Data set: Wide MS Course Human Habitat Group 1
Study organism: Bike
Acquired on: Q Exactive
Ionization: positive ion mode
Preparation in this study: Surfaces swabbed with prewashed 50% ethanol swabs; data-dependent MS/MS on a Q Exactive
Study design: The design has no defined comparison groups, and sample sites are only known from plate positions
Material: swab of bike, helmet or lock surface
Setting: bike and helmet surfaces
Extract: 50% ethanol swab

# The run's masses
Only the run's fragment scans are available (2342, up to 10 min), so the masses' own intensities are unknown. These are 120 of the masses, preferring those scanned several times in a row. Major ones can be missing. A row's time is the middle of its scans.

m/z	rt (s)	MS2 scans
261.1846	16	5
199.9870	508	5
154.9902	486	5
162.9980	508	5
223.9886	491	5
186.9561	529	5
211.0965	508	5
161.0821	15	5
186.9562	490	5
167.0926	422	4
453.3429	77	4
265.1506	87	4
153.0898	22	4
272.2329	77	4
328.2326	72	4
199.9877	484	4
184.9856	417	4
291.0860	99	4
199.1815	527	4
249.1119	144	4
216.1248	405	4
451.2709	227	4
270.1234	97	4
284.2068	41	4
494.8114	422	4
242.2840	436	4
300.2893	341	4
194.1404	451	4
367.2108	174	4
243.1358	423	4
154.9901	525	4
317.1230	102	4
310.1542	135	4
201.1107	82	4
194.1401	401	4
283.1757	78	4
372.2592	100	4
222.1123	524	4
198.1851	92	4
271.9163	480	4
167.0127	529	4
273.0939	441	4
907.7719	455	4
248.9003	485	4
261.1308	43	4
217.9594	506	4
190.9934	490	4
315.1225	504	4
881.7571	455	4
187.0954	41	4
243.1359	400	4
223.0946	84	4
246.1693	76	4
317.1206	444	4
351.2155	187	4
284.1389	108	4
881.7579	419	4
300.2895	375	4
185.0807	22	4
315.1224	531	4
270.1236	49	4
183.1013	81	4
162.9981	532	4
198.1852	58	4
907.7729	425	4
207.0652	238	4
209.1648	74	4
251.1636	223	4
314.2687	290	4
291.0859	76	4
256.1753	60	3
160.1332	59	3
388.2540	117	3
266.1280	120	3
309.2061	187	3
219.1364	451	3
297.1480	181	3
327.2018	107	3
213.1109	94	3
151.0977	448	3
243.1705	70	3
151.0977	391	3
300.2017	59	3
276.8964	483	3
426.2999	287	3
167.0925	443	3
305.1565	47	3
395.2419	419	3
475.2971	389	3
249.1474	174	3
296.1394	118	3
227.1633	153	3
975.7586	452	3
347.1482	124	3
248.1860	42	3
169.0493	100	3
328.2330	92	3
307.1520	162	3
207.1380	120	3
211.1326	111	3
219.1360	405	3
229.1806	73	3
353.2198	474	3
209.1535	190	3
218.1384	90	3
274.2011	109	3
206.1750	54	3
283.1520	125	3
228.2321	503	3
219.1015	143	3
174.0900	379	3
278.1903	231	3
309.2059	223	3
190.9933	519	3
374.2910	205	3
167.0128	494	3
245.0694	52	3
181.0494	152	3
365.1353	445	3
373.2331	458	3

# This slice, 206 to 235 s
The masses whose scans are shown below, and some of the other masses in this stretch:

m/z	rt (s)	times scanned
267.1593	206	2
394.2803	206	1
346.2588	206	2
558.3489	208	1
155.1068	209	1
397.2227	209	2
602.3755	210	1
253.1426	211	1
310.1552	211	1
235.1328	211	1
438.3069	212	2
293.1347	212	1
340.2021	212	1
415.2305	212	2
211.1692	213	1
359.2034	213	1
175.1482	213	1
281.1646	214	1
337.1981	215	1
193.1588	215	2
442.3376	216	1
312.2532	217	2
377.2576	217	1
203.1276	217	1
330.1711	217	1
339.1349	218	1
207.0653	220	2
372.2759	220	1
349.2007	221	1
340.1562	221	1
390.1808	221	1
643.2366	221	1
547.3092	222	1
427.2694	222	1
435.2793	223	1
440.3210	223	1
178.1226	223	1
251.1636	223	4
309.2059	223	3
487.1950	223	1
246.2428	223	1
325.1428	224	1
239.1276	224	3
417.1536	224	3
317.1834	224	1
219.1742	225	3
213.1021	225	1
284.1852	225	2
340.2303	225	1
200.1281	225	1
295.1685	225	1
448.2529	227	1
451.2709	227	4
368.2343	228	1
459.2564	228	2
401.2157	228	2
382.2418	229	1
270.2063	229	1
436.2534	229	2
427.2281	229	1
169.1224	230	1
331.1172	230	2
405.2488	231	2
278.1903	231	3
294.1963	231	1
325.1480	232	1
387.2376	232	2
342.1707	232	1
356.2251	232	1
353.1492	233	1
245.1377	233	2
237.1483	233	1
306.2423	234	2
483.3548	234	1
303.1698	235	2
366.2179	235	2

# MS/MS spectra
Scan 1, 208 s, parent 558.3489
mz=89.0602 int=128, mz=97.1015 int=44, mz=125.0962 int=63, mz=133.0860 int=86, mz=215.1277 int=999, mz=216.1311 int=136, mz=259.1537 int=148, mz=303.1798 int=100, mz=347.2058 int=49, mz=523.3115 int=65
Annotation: Ion C25H52NO12+, likely [M+NH4]+ of C25H48O12; structure open. Confidence 0.99.
Chance of each structure for C25H48O12 [M+NH4]+:
- O=C(O)CCCCCCCC(=O)OCCOCCOCCOCCOCCOCCOCCOCCO (in silico) (13%)
- O=C(CCCCCCCC(=O)OCCOCCOCCOCCO)OCCOCCOCCOCCO (in silico) (9%)
- something else (78%)
Peak assignments:
- 89.0602 = C4H9O2+
- 97.1015 = C7H13+
- 125.0962 = C8H13O+
- 133.0860 = C6H13O3+
- 215.1277 = C11H19O4+
- 259.1537 = C13H23O5+
- 303.1798 = C15H27O6+
- 523.3115 = C25H47O11+ (loss of H2O + NH3)

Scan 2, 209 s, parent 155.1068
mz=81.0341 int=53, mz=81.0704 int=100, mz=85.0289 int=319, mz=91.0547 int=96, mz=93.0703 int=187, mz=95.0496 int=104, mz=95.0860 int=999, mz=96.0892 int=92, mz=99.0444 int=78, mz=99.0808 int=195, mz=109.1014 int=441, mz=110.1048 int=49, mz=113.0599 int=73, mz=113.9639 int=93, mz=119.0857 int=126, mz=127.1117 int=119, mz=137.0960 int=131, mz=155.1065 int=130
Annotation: Ion formula C9H15O2+; adduct and structure open. Confidence 1.00.
Peak assignments:
- 81.0341 = C5H5O+ (loss of C4H10O)
- 81.0704 = C6H9+ (loss of C3H6O2)
- 85.0289 = C4H5O2+ (loss of C5H10)
- 91.0547 = C7H7+
- 93.0703 = C7H9+ (loss of C2H6O2)
- 95.0496 = C6H7O+ (loss of C3H8O)
- 95.0860 = C7H11+ (loss of C2H4O2)
- 99.0444 = C5H7O2+ (loss of C4H8)
- 99.0808 = C6H11O+ (loss of C3H4O)
- 109.1014 = C8H13+ (loss of CH2O2)
- 113.0599 = C6H9O2+ (loss of C3H6)
- 119.0857 = C9H11+ (loss of 2 H2O)
- 127.1117 = C8H15O+ (loss of CO)
- 137.0960 = C9H13O+ (loss of H2O)
- 155.1065 = C9H15O2+ (precursor)

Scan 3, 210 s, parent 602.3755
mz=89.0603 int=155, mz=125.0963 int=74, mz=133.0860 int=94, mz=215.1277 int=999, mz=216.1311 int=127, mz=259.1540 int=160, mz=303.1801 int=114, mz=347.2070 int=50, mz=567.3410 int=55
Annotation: Ion C27H56NO13+, likely [M+NH4]+ of C27H52O13; structure open. Confidence 0.96.
Chance of each structure for C27H52O13 [M+NH4]+:
- O=C(O)CCCCCCCC(=O)OCCOCCOCCOCCOCCOCCOCCOCCOCCO (in silico) (15%)
- O=C(CCCCCCCC(=O)OCCOCCOCCOCCOCCO)OCCOCCOCCOCCO (in silico) (7%)
- something else (78%)
Peak assignments:
- 89.0603 = C4H9O2+
- 125.0963 = C8H13O+
- 133.0860 = C6H13O3+
- 215.1277 = C11H19O4+
- 259.1540 = C13H23O5+
- 303.1801 = C15H27O6+

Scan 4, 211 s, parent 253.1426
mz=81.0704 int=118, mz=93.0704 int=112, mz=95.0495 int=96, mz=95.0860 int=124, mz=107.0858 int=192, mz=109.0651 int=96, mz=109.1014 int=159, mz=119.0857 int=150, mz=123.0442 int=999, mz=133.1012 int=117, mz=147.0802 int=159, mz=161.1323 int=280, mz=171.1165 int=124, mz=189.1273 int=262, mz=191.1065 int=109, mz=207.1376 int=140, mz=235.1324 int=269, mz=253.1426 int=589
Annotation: Ion C14H21O4+, likely [M+H]+ of C14H20O4; structure open. Confidence 0.81.
Peak assignments:
- 81.0704 = C6H9+
- 93.0704 = C7H9+
- 95.0495 = C6H7O+
- 95.0860 = C7H11+
- 107.0858 = C8H11+
- 109.0651 = C7H9O+
- 109.1014 = C8H13+
- 119.0857 = C9H11+
- 123.0442 = C7H7O2+
- 133.1012 = C10H13+
- 147.0802 = C10H11O+
- 161.1323 = C12H17+ (loss of C2H4O4)
- 171.1165 = C13H15+
- 189.1273 = C13H17O+ (loss of CH2O2 + H2O)
- 191.1065 = C12H15O2+ (loss of C2H6O2)
- 207.1376 = C13H19O2+ (loss of CH2O2)
- 235.1324 = C14H19O3+ (loss of H2O)
- 253.1426 = C14H21O4+ (precursor)

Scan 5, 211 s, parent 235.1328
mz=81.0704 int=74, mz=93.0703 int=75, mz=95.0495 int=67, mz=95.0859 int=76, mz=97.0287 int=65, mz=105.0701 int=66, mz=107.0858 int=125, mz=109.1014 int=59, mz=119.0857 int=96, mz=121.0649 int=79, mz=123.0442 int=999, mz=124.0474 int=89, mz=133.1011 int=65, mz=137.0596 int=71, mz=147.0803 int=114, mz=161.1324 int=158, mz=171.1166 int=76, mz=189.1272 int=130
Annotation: Elutes with scan 4, and together they fit one molecule, C14H20O4, as [M+H]+ there and [M+H-H2O]+ here. That would make the ion C14H19O3+.
Peak assignments:
- 81.0704 = C6H9+
- 93.0703 = C7H9+
- 95.0495 = C6H7O+
- 95.0859 = C7H11+
- 97.0287 = C5H5O2+
- 105.0701 = C8H9+
- 107.0858 = C8H11+
- 109.1014 = C8H13+
- 119.0857 = C9H11+
- 121.0649 = C8H9O+
- 123.0442 = C7H7O2+
- 133.1011 = C10H13+
- 137.0596 = C8H9O2+ (loss of C6H10O)
- 147.0803 = C10H11O+ (loss of C4H8O2)
- 161.1324 = C12H17+ (loss of C2H2O3)
- 171.1166 = C13H15+ (loss of CH2O2 + H2O)
- 189.1272 = C13H17O+ (loss of CH2O2)

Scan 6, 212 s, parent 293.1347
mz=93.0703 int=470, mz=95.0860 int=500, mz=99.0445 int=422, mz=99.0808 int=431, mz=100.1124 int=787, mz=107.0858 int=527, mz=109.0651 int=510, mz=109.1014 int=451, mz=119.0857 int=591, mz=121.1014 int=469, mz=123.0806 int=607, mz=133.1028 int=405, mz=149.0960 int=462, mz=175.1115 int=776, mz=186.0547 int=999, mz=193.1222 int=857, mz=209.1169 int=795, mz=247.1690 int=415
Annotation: Small ions: 149.0960 C10H13O+, 123.0806 C8H11O+, 119.0857 C9H11+, 109.1014 C8H13+, 109.0651 C7H9O+, 107.0858 C8H11+, 100.1124 C6H14N+, 99.0808 C6H11O+, 99.0445 C5H7O2+, 95.0860 C7H11+, 93.0703 C7H9+. No confident formula. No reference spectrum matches.

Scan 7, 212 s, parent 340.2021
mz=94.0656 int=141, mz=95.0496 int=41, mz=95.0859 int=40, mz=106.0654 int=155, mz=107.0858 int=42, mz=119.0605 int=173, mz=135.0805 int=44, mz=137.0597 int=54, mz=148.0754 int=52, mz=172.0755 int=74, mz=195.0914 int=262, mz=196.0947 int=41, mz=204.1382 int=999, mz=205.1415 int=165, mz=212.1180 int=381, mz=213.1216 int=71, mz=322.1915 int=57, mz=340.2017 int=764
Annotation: Formula C20H25N3O2 ([M+H]+), rings plus double bonds: 10. No structure assigned.
Peak assignments:
- 94.0656 = C6H8N+
- 95.0496 = C6H7O+
- 95.0859 = C7H11+
- 106.0654 = C7H8N+
- 107.0858 = C8H11+
- 119.0605 = C7H7N2+
- 135.0805 = C9H11O+
- 137.0597 = C8H9O2+
- 148.0754 = C9H10NO+
- 172.0755 = C11H10NO+
- 195.0914 = C13H11N2+
- 204.1382 = C13H18NO+
- 212.1180 = C13H14N3+
- 322.1915 = C20H24N3O+ (loss of H2O)
- 340.2017 = C20H26N3O2+ (precursor)

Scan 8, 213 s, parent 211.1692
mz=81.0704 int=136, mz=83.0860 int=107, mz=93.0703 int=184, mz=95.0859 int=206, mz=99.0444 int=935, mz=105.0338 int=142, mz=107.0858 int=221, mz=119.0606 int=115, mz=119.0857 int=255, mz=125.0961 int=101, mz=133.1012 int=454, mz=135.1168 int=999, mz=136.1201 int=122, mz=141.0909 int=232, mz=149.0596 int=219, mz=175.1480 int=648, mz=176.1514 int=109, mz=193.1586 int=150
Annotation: Ion C13H23O2+, likely [M+H]+ of C13H22O2; structure open. Confidence 0.98.
Peak assignments:
- 81.0704 = C6H9+
- 83.0860 = C6H11+
- 93.0703 = C7H9+
- 95.0859 = C7H11+
- 99.0444 = C5H7O2+
- 107.0858 = C8H11+
- 125.0961 = C8H13O+ (loss of C5H10O)
- 133.1012 = C10H13+
- 135.1168 = C10H15+ (loss of C3H8O2)
- 141.0909 = C8H13O2+ (loss of C5H10)
- 175.1480 = C13H19+ (loss of 2 H2O)
- 193.1586 = C13H21O+ (loss of H2O)

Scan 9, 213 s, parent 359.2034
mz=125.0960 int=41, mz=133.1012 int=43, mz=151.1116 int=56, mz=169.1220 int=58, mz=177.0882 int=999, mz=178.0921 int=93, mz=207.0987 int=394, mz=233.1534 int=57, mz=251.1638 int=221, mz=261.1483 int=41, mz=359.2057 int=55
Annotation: Best ion formula, uncertain: C16H32NaO7+. This ion alone may not settle the call. Confidence 0.65.
Peak assignments:
- 125.0960 = C8H13O+
- 133.1012 = C10H13+
- 151.1116 = C10H15O+
- 169.1220 = C10H17O2+
- 233.1534 = C15H21O2+
- 251.1638 = C15H23O3+
- 359.2057 = C16H32NaO7+ (precursor)

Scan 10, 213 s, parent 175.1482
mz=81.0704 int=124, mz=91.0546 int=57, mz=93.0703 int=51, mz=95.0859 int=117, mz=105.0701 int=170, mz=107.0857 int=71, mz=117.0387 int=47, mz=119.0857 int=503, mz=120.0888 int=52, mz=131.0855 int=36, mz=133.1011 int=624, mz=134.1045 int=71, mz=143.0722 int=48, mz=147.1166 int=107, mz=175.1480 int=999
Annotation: Appears at about the same time as scan 8, and together they fit one molecule, C13H22O2, as [M+H]+ there and [M+H-2H2O]+ here. The ion is then C13H19+.
Peak assignments:
- 81.0704 = C6H9+ (loss of C7H10)
- 91.0546 = C7H7+ (loss of C6H12)
- 93.0703 = C7H9+ (loss of C6H10)
- 95.0859 = C7H11+ (loss of C6H8)
- 105.0701 = C8H9+ (loss of C5H10)
- 107.0857 = C8H11+ (loss of C5H8)
- 119.0857 = C9H11+ (loss of C4H8)
- 131.0855 = C10H11+ (loss of C3H8)
- 133.1011 = C10H13+ (loss of C3H6)
- 147.1166 = C11H15+ (loss of C2H4)
- 175.1480 = C13H19+ (precursor)

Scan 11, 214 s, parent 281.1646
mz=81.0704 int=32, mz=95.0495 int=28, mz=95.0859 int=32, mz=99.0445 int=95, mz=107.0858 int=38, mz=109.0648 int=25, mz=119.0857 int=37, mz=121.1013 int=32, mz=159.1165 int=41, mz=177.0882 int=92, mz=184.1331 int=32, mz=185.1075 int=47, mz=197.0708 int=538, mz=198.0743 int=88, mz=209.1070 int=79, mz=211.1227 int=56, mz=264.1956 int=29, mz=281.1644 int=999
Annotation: Ion C18H21N2O+, likely [M+H]+ of C18H20N2O; structure open. Confidence 0.81.
Peak assignments:
- 81.0704 = C6H9+
- 95.0495 = C6H7O+
- 95.0859 = C7H11+
- 107.0858 = C8H11+
- 109.0648 = C7H9O+
- 119.0857 = C9H11+
- 159.1165 = C12H15+
- 185.1075 = C12H13N2+ (loss of C6H8O)
- 197.0708 = C12H9N2O+ (loss of C6H12)
- 209.1070 = C14H13N2+ (loss of C4H8O)
- 211.1227 = C14H15N2+ (loss of C4H6O)
- 281.1644 = C18H21N2O+ (precursor)

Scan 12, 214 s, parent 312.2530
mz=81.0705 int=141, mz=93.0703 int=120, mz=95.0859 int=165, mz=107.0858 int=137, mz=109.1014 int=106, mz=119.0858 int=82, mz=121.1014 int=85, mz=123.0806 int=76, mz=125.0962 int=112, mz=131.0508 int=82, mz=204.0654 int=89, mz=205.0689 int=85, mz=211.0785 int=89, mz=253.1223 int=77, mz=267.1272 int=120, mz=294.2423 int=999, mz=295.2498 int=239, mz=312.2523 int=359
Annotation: Ion formula C18H34NO3+; adduct and structure open. This scan alone may not settle the call. Confidence 0.96.
Peak assignments:
- 81.0705 = C6H9+
- 93.0703 = C7H9+
- 95.0859 = C7H11+
- 107.0858 = C8H11+
- 109.1014 = C8H13+
- 119.0858 = C9H11+
- 123.0806 = C8H11O+
- 125.0962 = C8H13O+
- 294.2423 = C18H32NO2+ (loss of H2O)
- 312.2523 = C18H34NO3+ (precursor)

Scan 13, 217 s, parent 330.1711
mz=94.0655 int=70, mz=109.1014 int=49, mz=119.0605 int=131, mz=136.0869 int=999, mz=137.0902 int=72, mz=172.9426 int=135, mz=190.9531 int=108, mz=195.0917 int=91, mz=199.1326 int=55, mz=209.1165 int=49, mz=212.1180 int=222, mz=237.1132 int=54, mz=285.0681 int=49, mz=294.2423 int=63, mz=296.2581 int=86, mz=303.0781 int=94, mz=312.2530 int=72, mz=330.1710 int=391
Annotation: Small ions: 136.0869 C7H10N3+, 119.0605 C7H7N2+, 94.0655 C6H8N+. Formula candidates: C20H20N5+, score 0.29. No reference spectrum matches.

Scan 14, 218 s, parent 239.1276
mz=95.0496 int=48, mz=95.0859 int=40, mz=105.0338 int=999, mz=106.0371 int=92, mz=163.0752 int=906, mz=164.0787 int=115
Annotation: Ion C13H19O4+, likely [M+H]+ of C13H18O4; structure open. Confidence 0.95.
Peak assignments:
- 95.0496 = C6H7O+
- 95.0859 = C7H11+
- 105.0338 = C7H5O+
- 163.0752 = C10H11O2+ (loss of C3H8O2)

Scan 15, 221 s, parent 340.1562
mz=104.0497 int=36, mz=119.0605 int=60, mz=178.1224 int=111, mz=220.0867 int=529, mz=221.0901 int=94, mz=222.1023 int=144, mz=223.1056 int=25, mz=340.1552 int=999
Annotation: Small ions: 119.0605 C7H7N2+, 104.0497 C7H6N+. No confident formula. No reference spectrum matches.

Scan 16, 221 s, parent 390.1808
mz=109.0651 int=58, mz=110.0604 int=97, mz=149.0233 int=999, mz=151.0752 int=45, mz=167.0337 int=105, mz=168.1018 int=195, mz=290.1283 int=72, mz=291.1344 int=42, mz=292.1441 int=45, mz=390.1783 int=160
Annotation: Ion C23H24N3O3+, likely [M+H]+ of C23H23N3O3; structure open. Confidence 0.79.
Peak assignments:
- 109.0651 = C7H9O+
- 110.0604 = C6H8NO+
- 149.0233 = C8H5O3+
- 151.0752 = C9H11O2+
- 167.0337 = C6H5N3O3+•
- 168.1018 = C9H14NO2+
- 290.1283 = C18H16N3O+
- 292.1441 = C18H18N3O+ (loss of C5H6O2)
- 390.1783 = C23H24N3O3+ (precursor)

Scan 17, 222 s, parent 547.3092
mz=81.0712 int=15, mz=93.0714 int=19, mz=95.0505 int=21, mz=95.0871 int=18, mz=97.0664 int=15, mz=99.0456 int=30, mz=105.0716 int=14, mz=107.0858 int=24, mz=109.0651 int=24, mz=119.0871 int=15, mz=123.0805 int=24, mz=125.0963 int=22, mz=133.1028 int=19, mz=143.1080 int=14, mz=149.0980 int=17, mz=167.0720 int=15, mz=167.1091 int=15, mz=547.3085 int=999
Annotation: Small ions: 125.0963 C8H13O+, 123.0805 C8H11O+, 109.0651 C7H9O+, 107.0858 C8H11+. No confident formula. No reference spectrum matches.

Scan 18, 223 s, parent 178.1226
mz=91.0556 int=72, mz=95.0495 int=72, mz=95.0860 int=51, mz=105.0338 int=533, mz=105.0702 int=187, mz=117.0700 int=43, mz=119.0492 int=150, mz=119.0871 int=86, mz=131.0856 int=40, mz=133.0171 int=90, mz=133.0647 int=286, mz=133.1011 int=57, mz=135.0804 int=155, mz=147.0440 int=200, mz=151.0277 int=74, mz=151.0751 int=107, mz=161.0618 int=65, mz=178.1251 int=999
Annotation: Precursor loses CH3NO to 133.1011, C2H7N to 133.0647, C3H9N to 119.0492. Small ions: 135.0804 C9H11O+, 133.1011 C10H13+, 131.0856 C10H11+, 117.0700 C9H9+, 105.0702 C8H9+, 95.0860 C7H11+, 95.0495 C6H7O+. No confident formula. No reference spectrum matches.

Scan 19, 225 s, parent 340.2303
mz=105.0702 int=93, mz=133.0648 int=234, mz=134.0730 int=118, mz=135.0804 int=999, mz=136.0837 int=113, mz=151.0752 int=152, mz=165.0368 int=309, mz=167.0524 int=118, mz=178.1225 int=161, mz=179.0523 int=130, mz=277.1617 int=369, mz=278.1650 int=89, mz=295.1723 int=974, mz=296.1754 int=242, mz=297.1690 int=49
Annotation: Ion C19H34NO2S+, likely [M+H]+ of C19H33NO2S; structure open. Confidence 0.80.
Peak assignments:
- 105.0702 = C8H9+
- 133.0648 = C9H9O+
- 134.0730 = C9H10O+•
- 135.0804 = C9H11O+
- 151.0752 = C9H11O2+
- 165.0368 = C9H9OS+
- 167.0524 = C9H11OS+
- 178.1225 = C11H16NO+
- 179.0523 = C10H11OS+
- 277.1617 = C17H25OS+
- 295.1723 = C17H27O2S+ (loss of C2H7N)

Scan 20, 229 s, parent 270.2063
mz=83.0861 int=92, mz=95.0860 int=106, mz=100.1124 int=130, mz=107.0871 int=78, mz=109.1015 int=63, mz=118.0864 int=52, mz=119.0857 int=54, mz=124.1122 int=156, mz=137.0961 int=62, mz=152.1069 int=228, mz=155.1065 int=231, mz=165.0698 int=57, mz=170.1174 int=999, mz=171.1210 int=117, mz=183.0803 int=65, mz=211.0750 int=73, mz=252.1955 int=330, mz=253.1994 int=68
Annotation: Ion C15H28NO3+, likely [M+H]+ of C15H27NO3; structure open. Confidence 0.82.
Peak assignments:
- 83.0861 = C6H11+
- 95.0860 = C7H11+
- 100.1124 = C6H14N+
- 109.1015 = C8H13+
- 118.0864 = C5H12NO2+
- 119.0857 = C9H11+
- 124.1122 = C8H14N+
- 137.0961 = C9H13O+
- 152.1069 = C9H14NO+
- 155.1065 = C9H15O2+
- 170.1174 = C9H16NO2+
- 252.1955 = C15H26NO2+ (loss of H2O)

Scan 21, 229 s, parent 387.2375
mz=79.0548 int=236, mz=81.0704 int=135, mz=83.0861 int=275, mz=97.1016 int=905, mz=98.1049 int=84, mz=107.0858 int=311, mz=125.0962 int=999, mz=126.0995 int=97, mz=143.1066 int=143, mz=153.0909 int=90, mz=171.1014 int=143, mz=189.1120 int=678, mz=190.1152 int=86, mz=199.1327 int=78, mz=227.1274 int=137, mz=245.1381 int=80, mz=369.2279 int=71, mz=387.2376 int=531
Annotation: Ion formula C20H35O7+; adduct and structure open. Confidence 0.97.
Peak assignments:
- 79.0548 = C6H7+
- 81.0704 = C6H9+
- 83.0861 = C6H11+
- 97.1016 = C7H13+
- 107.0858 = C8H11+
- 125.0962 = C8H13O+
- 143.1066 = C8H15O2+
- 153.0909 = C9H13O2+
- 171.1014 = C9H15O3+
- 189.1120 = C9H17O4+
- 199.1327 = C11H19O3+
- 227.1274 = C12H19O4+
- 245.1381 = C12H21O5+
- 369.2279 = C20H33O6+ (loss of H2O)
- 387.2376 = C20H35O7+ (precursor)

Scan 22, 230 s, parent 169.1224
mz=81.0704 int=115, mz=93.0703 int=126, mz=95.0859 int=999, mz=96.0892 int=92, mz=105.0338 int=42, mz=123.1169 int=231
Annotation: Ion formula C10H17O2+; adduct and structure open. Confidence 1.00.
Peak assignments:
- 81.0704 = C6H9+ (loss of C4H8O2)
- 93.0703 = C7H9+ (loss of C3H8O2)
- 95.0859 = C7H11+ (loss of C3H6O2)
- 123.1169 = C9H15+ (loss of CH2O2)

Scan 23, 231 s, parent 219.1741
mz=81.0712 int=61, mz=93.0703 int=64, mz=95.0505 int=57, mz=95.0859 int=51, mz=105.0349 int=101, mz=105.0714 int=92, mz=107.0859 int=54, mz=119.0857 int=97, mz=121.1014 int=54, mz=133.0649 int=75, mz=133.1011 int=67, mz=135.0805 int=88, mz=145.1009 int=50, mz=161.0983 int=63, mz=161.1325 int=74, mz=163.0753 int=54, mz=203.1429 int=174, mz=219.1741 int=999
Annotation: Ion formula C15H23O+; adduct and structure open.

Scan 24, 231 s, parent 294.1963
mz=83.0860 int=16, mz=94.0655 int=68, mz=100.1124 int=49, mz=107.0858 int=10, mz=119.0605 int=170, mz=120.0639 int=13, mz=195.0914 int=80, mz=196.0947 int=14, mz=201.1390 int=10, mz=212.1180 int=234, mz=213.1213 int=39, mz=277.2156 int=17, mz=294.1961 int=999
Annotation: Ion C19H24N3+, likely [M+H]+ of C19H23N3; structure open. Confidence 0.91.
Chance of each structure for C19H23N3 [M+H]+:
- 2-cyclohexyl-1,3-diphenylguanidine, c1ccc(NC(=NC2CCCCC2)Nc2ccccc2)cc1 (35%)
- something else (65%)
Peak assignments:
- 83.0860 = C6H11+
- 94.0655 = C6H8N+
- 100.1124 = C6H14N+
- 107.0858 = C8H11+
- 119.0605 = C7H7N2+
- 195.0914 = C13H11N2+ (loss of C6H13N)
- 201.1390 = C13H17N2+ (loss of C6H7N)
- 212.1180 = C13H14N3+ (loss of C6H10)
- 294.1961 = C19H24N3+ (precursor)

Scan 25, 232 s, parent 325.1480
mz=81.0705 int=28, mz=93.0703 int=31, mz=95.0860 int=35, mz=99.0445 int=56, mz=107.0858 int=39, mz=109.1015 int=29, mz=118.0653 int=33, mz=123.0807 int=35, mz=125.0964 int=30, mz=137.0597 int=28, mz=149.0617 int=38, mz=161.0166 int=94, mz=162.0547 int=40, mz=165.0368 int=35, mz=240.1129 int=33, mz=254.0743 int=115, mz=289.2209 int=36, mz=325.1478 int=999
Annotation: Small ions: 125.0964 C8H13O+, 123.0807 C8H11O+, 118.0653 C8H8N+, 109.1015 C8H13+, 107.0858 C8H11+, 99.0445 C5H7O2+, 95.0860 C7H11+, 93.0703 C7H9+, 81.0705 C6H9+. No confident formula. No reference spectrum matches.

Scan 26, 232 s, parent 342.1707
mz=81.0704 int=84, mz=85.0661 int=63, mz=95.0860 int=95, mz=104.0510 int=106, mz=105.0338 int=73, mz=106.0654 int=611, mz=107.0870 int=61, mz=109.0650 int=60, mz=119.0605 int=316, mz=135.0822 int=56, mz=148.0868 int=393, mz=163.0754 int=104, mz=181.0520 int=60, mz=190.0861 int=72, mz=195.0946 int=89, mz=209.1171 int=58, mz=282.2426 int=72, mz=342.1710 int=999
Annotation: Small ions: 148.0868 C8H10N3+, 119.0605 C7H7N2+, 109.0650 C7H9O+, 106.0654 C7H8N+, 95.0860 C7H11+, 81.0704 C6H9+. No confident formula. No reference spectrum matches.

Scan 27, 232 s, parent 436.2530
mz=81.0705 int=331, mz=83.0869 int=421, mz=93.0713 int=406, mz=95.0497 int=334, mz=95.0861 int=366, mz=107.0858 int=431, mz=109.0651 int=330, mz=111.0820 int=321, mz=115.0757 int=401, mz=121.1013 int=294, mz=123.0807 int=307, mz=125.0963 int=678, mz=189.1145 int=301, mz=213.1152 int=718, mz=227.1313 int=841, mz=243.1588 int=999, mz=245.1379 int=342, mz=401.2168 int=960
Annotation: Best ion formula, uncertain: C20H38NO9+. Confidence 0.85.
Peak assignments:
- 81.0705 = C6H9+
- 95.0497 = C6H7O+
- 95.0861 = C7H11+
- 107.0858 = C8H11+
- 109.0651 = C7H9O+
- 115.0757 = C6H11O2+
- 123.0807 = C8H11O+
- 125.0963 = C8H13O+
- 189.1145 = C12H15NO+•
- 213.1152 = C14H15NO+•
- 227.1313 = C15H17NO+•
- 243.1588 = C13H23O4+
- 245.1379 = C12H21O5+
- 401.2168 = C20H33O8+ (loss of H2O + NH3)

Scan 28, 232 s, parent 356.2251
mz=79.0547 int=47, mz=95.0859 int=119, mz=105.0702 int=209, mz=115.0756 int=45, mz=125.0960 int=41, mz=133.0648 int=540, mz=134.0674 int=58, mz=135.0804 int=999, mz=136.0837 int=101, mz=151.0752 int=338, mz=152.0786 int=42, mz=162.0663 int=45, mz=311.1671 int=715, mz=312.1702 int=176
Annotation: Precursor loses C2H7N to 311.1671. Formula candidates: C19H34NO3S+, score 0.64. Top candidate: [M+H]+ of C19H33NO3S. Assuming C19H34NO3S+: peaks explained: 311.1671 C17H27O3S+, 151.0752 C9H11O2+, 135.0804 C9H11O+, 133.0648 C9H9O+, 125.0960 C8H13O+, 115.0756 C6H11O2+, 105.0702 C8H9+, 95.0859 C7H11+, 79.0547 C6H7+. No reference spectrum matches.

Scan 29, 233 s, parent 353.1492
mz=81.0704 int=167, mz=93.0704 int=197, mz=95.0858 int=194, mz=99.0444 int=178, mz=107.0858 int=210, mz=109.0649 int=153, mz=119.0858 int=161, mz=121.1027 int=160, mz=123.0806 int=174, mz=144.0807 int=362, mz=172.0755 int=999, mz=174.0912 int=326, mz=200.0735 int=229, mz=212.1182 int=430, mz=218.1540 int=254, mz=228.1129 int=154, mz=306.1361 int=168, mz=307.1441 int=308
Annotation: Ion C20H21N2O4+, likely [M+H]+ of C20H20N2O4; structure open. Confidence 0.83.
Peak assignments:
- 81.0704 = C6H9+
- 93.0704 = C7H9+
- 95.0858 = C7H11+
- 99.0444 = C5H7O2+
- 107.0858 = C8H11+
- 109.0649 = C7H9O+
- 119.0858 = C9H11+
- 123.0806 = C8H11O+
- 144.0807 = C10H10N+
- 172.0755 = C11H10NO+
- 174.0912 = C11H12NO+
- 306.1361 = C19H18N2O2+•
- 307.1441 = C19H19N2O2+ (loss of CH2O2)

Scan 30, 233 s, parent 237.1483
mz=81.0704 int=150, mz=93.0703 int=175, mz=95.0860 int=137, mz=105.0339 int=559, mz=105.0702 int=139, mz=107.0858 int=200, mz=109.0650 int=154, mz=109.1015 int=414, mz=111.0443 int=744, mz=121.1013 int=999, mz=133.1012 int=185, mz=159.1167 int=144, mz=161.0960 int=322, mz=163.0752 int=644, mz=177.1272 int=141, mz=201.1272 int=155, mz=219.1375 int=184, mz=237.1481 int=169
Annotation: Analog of 7-methylidene-10-oxo-4-propan-2-ylundec-5-enoic acid (C=C(C=CC(CCC(=O)O)C(C)C)CCC(C)=O); mass difference -16.0313, -CH4. So [M+H]+ of C14H20O3. Treat the relationship as a lead only.
Peak assignments:
- 81.0704 = C6H9+
- 93.0703 = C7H9+
- 95.0860 = C7H11+
- 105.0339 = C7H5O+
- 105.0702 = C8H9+
- 107.0858 = C8H11+
- 109.0650 = C7H9O+
- 109.1015 = C8H13+
- 111.0443 = C6H7O2+
- 133.1012 = C10H13+
- 159.1167 = C12H15+ (loss of C2H6O3)
- 161.0960 = C11H13O+ (loss of C3H8O2)
- 163.0752 = C10H11O2+ (loss of C4H10O)
- 177.1272 = C12H17O+ (loss of C2H4O2)
- 201.1272 = C14H17O+ (loss of 2 H2O)
- 219.1375 = C14H19O2+ (loss of H2O)
- 237.1481 = C14H21O3+ (precursor)

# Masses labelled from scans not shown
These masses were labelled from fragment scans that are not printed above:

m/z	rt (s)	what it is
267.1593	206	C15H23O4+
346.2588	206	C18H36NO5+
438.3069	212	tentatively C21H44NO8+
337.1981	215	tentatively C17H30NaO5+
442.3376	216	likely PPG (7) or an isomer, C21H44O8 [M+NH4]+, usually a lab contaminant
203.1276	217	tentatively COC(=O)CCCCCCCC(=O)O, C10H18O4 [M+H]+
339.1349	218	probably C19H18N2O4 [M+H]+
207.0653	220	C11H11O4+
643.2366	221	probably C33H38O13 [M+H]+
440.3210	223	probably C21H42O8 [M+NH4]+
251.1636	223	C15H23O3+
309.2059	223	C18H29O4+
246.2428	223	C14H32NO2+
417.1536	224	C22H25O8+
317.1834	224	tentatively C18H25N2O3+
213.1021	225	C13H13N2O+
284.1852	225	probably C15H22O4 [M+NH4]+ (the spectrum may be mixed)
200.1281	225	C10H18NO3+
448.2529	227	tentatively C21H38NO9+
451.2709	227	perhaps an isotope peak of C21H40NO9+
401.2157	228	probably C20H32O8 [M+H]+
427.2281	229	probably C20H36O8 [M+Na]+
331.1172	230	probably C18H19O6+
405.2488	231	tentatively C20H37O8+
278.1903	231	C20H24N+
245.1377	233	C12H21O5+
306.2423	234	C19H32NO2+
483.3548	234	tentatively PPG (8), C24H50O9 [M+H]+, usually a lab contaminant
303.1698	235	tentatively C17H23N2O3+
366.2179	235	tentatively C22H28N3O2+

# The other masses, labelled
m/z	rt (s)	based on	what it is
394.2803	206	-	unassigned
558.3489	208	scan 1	probably C25H48O12 [M+NH4]+
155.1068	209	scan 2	C9H15O2+
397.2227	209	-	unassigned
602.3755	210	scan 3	probably C27H52O13 [M+NH4]+
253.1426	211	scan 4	probably C14H20O4 [M+H]+
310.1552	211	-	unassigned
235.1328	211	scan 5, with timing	probably [M+H-H2O]+ of the molecule that gives 253.1426 (C14H20O4)
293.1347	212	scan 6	unassigned
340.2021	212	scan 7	probably C20H25N3O2 [M+H]+
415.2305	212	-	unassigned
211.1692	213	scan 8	probably C13H22O2 [M+H]+
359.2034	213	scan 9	tentatively C16H32NaO7+
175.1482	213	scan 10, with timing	probably [M+H-2H2O]+ of the molecule that gives 211.1692 (C13H22O2)
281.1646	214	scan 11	probably C18H20N2O [M+H]+
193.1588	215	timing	probably [M+H-H2O]+ of the molecule that gives 211.1692 (C13H22O2)
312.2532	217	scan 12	probably C18H34NO3+
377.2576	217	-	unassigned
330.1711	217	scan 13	unassigned
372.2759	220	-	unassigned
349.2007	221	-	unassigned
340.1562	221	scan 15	unassigned
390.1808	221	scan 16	probably C23H23N3O3 [M+H]+
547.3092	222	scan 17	unassigned
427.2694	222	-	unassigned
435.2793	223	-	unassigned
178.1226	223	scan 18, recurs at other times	unassigned (perhaps background, or a peak's tail)
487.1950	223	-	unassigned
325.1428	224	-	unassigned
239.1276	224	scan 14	probably C13H18O4 [M+H]+
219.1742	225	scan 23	probably C15H23O+
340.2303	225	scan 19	probably C19H33NO2S [M+H]+
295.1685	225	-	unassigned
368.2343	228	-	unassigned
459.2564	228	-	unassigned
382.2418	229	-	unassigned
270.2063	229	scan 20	probably C15H27NO3 [M+H]+
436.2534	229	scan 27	tentatively C20H38NO9+
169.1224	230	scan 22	C10H17O2+
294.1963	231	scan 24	probably C19H23N3 [M+H]+
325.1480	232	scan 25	unassigned
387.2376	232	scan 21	C20H35O7+
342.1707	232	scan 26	unassigned
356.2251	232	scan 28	unassigned
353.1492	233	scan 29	probably C20H20N2O4 [M+H]+
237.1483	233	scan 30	probably C14H20O3 [M+H]+

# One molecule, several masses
- At 211 s, 2 masses probably come from one molecule, C14H20O4: 253.1426 [M+H]+ and 235.1328 [M+H-H2O]+.
- At 213 s, 3 masses probably come from one molecule, C13H22O2: 211.1692 [M+H]+, 193.1588 [M+H-H2O]+ and 175.1482 [M+H-2H2O]+.